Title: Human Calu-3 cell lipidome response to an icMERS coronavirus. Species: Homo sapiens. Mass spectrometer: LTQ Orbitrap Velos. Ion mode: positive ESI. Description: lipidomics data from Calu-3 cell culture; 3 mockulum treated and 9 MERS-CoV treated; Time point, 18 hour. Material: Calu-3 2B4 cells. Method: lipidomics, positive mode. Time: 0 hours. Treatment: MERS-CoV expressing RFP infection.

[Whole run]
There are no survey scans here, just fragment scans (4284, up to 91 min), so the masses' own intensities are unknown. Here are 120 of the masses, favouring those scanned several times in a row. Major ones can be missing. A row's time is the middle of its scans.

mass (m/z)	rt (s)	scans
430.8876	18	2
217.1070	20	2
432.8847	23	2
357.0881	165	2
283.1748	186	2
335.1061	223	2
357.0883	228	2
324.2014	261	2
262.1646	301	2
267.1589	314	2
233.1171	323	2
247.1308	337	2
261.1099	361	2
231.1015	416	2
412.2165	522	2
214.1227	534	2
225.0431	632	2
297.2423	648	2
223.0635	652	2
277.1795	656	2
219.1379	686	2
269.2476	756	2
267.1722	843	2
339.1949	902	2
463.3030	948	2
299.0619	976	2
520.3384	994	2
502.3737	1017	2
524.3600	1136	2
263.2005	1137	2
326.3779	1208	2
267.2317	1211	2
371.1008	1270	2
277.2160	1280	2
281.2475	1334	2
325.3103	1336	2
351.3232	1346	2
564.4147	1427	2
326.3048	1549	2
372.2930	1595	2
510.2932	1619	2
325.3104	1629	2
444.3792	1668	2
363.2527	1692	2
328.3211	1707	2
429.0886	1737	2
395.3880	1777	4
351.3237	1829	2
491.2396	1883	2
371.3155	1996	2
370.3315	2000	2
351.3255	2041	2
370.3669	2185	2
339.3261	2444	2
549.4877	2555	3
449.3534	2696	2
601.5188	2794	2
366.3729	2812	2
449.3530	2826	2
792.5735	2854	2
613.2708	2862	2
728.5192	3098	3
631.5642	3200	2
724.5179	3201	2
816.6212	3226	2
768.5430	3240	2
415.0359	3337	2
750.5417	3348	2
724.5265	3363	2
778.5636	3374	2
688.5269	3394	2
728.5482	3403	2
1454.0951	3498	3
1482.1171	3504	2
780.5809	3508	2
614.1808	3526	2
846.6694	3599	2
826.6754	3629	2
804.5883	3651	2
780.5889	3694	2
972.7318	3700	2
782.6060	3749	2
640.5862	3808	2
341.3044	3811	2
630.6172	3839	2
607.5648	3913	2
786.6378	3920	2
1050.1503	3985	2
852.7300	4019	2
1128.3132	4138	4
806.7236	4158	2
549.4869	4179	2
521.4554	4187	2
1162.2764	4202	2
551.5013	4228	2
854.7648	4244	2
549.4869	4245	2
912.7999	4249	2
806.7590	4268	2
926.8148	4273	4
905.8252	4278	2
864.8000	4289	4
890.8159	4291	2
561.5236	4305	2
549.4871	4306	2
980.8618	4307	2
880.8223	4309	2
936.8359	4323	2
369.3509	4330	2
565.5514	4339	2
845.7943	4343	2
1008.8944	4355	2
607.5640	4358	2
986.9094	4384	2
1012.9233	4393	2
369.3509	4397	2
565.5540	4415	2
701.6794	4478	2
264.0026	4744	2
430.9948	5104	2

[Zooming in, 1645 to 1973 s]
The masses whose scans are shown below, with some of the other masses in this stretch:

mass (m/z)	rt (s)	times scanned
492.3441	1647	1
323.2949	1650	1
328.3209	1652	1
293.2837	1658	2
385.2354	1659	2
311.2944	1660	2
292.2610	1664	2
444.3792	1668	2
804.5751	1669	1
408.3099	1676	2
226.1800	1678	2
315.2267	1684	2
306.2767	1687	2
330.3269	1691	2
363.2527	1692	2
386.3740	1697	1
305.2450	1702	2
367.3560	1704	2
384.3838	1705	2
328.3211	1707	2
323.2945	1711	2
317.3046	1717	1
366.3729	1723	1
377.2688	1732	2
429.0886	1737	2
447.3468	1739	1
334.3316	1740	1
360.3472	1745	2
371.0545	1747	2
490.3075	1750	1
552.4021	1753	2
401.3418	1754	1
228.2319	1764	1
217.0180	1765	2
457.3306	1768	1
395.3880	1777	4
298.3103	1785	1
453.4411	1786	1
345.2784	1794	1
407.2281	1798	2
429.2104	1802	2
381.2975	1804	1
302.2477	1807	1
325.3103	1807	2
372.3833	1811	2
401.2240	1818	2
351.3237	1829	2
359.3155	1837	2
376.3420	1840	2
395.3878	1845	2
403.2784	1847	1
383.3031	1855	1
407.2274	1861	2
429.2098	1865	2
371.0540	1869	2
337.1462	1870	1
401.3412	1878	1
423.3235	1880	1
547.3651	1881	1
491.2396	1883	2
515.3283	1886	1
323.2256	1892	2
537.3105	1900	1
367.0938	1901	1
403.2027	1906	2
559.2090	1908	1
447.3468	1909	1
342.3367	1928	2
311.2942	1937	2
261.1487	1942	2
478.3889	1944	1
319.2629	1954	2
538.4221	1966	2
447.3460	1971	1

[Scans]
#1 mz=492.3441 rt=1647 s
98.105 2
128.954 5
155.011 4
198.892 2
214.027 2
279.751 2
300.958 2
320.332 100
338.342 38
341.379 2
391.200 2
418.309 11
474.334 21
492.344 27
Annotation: Probably LPE O-20:2, C25H50NO6P, as [M+H]+.
Peak formulas, by exact mass: 320.332 C22H42N+; 338.342 C22H44NO+; 418.309 C22H45NO4P+ loss of C3H6O2; 474.334 C25H49NO5P+ loss of H2O; 492.344 precursor

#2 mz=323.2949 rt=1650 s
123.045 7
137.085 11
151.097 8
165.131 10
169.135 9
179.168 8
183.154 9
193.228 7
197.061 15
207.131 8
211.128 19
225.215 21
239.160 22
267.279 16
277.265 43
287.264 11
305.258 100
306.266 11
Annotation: The ion is C21H39O2+. This scan alone may not settle the call. Some main peaks are unassigned, so the spectrum may be mixed.

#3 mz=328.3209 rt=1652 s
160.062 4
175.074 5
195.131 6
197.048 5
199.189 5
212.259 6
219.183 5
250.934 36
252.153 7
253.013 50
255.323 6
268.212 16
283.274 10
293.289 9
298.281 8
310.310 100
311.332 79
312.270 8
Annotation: The ion is C20H42NO2+.

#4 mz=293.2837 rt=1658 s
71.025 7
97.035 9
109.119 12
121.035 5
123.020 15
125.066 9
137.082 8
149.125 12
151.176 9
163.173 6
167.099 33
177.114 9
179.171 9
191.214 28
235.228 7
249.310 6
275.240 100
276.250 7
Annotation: The ion is C20H37O+. This scan alone may not settle the call. Some main peaks are unassigned, so the spectrum may be mixed.

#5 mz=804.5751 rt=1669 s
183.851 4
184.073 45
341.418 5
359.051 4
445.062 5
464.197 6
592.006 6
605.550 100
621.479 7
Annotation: Ion C43H83NO10P+, likely [M+H]+ of C43H82NO10P; structure open. Likely class: Glycerophospholipids.
Peak formulas, by exact mass: 184.073 C5H15NO4P+; 605.550 C39H73O4+
Possible structures for C43H82NO10P [M+H]+ (probability): 0.25 PT(18:0/18:1(9Z)), CCCCCCCCC=CCCCCCCCC(=O)OC(COC(=O)CCCCCCCCCCCCCCCCC)COP(=O)(O)OC(C)C(N)C(=O)O; 0.05 CCCCCCCCC=CCCCCCCCC(=O)OC(COC(=O)CCCCCCCCCCCCCCCCC)COP(=O)(O)OCC(NC)C(=O)O; 0.70 something else

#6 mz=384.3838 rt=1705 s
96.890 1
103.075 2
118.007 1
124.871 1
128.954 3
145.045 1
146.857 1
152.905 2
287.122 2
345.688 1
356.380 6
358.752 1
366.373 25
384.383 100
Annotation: Tentative composition C24H50NO2+. Another ion of the same compound would help confirm this.
Peak formulas, by exact mass: 103.075 C5H11O2+; 366.373 C24H48NO+ loss of H2O; 384.383 precursor

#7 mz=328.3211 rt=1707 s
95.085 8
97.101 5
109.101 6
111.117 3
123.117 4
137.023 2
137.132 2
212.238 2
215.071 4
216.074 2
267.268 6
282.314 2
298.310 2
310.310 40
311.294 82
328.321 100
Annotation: [M+H]+ of C20H41NO2; probably NAE 18:0, CCCCCCCCCCCCCCCCCC(=O)NCCO or a near isomer. Likely class: Organonitrogen compounds.
Peak formulas, by exact mass: 95.085 C7H11+; 97.101 C7H13+; 109.101 C8H13+; 123.117 C9H15+; 267.268 C18H35O+ loss of C2H7NO; 310.310 C20H40NO+ loss of H2O; 311.294 C20H39O2+ loss of NH3; 328.321 precursor

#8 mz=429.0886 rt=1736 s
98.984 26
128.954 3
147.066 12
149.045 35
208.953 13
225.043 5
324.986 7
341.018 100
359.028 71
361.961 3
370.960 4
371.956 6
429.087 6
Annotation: Reads as siloxane background ion.

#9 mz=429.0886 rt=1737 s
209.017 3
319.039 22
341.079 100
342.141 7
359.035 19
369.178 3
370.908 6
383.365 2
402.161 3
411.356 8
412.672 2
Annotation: Reads as siloxane background ion. This scan alone may not settle the call.

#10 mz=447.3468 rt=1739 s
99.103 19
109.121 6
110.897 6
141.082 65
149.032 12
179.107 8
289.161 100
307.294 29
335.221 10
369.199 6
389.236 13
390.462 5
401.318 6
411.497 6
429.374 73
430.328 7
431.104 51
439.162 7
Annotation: Tentative composition C28H47O4+.

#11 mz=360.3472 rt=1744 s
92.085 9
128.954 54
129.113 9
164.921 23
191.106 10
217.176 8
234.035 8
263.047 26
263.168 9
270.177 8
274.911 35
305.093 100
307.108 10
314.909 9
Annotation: Tentative composition C21H46NO3+. This scan alone may not settle the call.

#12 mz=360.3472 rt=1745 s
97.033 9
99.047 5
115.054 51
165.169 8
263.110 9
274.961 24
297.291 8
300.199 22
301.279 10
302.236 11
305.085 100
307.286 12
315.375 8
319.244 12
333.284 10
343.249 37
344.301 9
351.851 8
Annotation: Tentative composition C21H46NO3+.

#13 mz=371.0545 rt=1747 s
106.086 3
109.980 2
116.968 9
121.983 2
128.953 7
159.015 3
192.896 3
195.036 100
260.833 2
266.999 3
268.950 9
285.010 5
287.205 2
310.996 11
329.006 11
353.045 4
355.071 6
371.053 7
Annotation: Reads as metal adduct ion. This scan alone may not settle the call.

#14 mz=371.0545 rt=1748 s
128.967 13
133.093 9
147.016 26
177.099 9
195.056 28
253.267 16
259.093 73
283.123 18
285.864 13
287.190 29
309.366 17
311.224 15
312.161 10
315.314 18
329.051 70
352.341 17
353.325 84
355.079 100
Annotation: Reads as metal adduct ion. This scan alone may not settle the call.

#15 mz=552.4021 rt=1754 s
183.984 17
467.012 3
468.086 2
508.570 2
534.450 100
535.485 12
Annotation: The ion is C28H59NO7P+. This scan alone may not settle the call. Some main peaks are unassigned, so the spectrum may be mixed.

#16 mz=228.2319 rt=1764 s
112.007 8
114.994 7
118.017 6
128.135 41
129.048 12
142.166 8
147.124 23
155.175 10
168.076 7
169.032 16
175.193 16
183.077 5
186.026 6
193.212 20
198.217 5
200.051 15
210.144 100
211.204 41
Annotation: Tentative composition C14H30NO+.

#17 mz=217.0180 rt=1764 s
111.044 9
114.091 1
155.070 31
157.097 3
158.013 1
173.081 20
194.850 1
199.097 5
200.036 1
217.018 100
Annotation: Small ions: 111.044 C6H7O2+.

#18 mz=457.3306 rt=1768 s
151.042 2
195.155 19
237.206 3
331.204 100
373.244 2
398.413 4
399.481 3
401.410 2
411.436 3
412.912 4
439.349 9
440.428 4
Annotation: Tentative composition C29H45O4+. This scan alone may not settle the call. Some main peaks are unassigned, so the spectrum may be mixed.

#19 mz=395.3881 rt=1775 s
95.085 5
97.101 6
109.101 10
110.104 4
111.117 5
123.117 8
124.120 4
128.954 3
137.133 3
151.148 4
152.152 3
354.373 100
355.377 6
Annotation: The ion is C26H51O2+. This scan alone may not settle the call. Some main peaks are unassigned, so the spectrum may be mixed.

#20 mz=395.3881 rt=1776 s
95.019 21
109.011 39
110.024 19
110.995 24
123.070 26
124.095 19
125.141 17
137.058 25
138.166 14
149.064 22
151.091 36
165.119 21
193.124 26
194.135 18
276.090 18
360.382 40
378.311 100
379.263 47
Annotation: The ion is C26H51O2+. This scan alone may not settle the call. Some main peaks are unassigned, so the spectrum may be mixed.

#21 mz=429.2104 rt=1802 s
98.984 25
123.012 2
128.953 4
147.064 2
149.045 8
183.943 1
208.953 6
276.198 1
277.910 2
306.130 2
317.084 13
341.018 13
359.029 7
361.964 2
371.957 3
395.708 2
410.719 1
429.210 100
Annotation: Reads as siloxane background ion.

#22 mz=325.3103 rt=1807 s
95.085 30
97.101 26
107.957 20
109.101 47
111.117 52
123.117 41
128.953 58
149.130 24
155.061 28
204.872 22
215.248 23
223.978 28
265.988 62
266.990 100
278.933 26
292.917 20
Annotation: Tentative composition C21H41O2+. This scan alone may not settle the call.

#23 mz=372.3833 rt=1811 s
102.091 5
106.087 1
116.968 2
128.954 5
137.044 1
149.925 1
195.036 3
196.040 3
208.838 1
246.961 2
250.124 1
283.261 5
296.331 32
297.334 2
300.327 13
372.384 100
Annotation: Ranked ion formulas (unconfirmed): C23H50NO2+ 0.78. The first would be C23H49NO2 as [M+H]+. Under C23H50NO2+: fragments: 300.327 C19H42NO+, 296.331 C20H42N+, 106.087 C4H12NO2+, 102.091 C5H12NO+.

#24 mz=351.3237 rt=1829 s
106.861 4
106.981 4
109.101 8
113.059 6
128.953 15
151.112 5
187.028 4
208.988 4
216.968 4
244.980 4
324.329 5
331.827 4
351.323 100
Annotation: Small ions: 151.112 C10H15O+, 109.101 C8H13+.

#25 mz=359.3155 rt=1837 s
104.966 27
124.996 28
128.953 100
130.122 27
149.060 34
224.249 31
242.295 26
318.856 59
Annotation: Tentative composition C21H43O4+. This scan alone may not settle the call.

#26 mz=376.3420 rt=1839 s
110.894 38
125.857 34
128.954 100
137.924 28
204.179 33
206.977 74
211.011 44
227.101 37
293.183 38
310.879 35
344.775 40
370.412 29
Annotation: Tentative composition C21H46NO4+. This scan alone may not settle the call.

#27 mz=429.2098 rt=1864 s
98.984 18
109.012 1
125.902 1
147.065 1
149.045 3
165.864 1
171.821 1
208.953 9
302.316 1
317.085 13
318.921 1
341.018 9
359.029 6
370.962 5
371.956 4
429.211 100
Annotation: Reads as siloxane background ion. This scan alone may not settle the call.

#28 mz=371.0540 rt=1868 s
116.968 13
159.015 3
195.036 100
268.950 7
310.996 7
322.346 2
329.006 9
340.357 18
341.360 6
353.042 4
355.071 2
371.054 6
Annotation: Reads as metal adduct ion. This scan alone may not settle the call.

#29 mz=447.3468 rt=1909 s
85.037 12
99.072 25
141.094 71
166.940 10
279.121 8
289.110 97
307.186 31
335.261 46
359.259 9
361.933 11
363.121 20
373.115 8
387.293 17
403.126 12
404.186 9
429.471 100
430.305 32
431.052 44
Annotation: Tentative composition C28H47O4+. Some main peaks are unassigned, so the spectrum may be mixed.

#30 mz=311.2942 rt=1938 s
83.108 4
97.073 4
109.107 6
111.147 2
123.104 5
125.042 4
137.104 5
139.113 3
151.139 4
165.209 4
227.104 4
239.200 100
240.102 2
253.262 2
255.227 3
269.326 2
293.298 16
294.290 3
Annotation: Ion C20H39O2+, likely [M+H]+ of C20H38O2; structure open.
Peak formulas, by exact mass: 239.200 C15H27O2+ loss of C5H12

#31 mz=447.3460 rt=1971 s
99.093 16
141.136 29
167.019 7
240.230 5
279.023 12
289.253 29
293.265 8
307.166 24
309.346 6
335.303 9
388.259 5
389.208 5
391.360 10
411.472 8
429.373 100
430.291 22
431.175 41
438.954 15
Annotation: Tentative composition C28H47O4+. Some main peaks are unassigned, so the spectrum may be mixed.

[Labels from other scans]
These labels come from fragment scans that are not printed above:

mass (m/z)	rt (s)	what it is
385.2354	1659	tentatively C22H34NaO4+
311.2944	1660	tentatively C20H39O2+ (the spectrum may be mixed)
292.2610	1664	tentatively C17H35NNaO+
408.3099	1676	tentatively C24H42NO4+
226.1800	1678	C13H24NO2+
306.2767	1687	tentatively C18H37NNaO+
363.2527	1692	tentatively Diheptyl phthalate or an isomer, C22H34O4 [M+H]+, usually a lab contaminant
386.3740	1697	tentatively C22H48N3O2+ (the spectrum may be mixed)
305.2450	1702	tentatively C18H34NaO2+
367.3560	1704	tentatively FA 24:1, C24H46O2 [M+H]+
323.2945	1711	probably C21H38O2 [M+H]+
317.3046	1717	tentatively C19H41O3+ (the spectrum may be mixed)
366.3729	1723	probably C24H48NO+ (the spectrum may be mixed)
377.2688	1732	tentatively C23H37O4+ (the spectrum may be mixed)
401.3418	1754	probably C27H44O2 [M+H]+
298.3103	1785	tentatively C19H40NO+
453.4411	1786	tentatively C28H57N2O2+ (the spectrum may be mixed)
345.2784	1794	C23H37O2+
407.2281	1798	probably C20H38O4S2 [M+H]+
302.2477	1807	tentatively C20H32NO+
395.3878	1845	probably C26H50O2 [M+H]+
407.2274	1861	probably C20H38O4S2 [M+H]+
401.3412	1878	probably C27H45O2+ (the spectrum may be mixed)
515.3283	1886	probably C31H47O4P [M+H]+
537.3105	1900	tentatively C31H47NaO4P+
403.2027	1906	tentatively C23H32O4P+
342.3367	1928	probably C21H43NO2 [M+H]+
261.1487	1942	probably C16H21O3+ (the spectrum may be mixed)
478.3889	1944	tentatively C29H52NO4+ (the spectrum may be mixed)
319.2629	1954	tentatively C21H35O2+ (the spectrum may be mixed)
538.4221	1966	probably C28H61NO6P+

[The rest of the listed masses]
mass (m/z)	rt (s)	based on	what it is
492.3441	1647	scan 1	likely LPE O-20:2, C25H50NO6P [M+H]+
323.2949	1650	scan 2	probably C21H39O2+ (the spectrum may be mixed)
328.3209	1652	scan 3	probably C20H42NO2+
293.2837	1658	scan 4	probably C20H37O+ (the spectrum may be mixed)
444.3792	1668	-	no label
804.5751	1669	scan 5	probably C43H82NO10P [M+H]+
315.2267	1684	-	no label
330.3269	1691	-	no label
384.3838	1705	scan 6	tentatively C24H50NO2+
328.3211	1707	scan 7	likely NAE 18:0 or an isomer, C20H41NO2 [M+H]+
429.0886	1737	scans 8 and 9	probably a siloxane background ion
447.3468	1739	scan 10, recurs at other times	tentatively C28H47O4+ (perhaps background, or a peak's tail)
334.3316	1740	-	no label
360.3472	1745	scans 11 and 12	tentatively C21H46NO3+
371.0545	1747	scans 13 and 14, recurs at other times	probably a metal adduct ion (perhaps background, or a peak's tail)
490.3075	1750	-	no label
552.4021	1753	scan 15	probably C28H59NO7P+ (the spectrum may be mixed)
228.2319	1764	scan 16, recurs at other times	tentatively C14H30NO+ (perhaps background, or a peak's tail)
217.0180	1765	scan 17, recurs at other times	no label (perhaps background, or a peak's tail)
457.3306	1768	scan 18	tentatively C29H45O4+ (the spectrum may be mixed)
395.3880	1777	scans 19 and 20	probably C26H51O2+ (the spectrum may be mixed)
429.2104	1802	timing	probably [M+Na]+ of the molecule that gives 407.2281 (C20H38O4S2)
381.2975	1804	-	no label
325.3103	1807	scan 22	tentatively C21H41O2+
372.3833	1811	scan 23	no label
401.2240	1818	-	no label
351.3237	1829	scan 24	no label
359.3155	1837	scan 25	tentatively C21H43O4+
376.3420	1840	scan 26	tentatively C21H46NO4+
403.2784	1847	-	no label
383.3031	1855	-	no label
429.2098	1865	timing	probably [M+Na]+ of the molecule that gives 407.2274 (C20H38O4S2)
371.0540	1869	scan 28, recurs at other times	probably a metal adduct ion (perhaps background, or a peak's tail)
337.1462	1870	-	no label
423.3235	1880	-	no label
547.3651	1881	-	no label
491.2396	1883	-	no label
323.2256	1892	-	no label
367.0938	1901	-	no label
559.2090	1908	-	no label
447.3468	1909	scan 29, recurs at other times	tentatively C28H47O4+ (the spectrum may be mixed) (perhaps background, or a peak's tail)
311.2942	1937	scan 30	probably C20H38O2 [M+H]+
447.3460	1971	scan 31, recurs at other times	tentatively C28H47O4+ (the spectrum may be mixed) (perhaps background, or a peak's tail)

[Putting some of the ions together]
- At 1798 s, 2 masses probably come from one molecule, C20H38O4S2: 407.2281 [M+H]+ and 429.2104 [M+Na]+.
- At 1861 s, 2 masses probably come from one molecule, C20H38O4S2: 407.2274 [M+H]+ and 429.2098 [M+Na]+.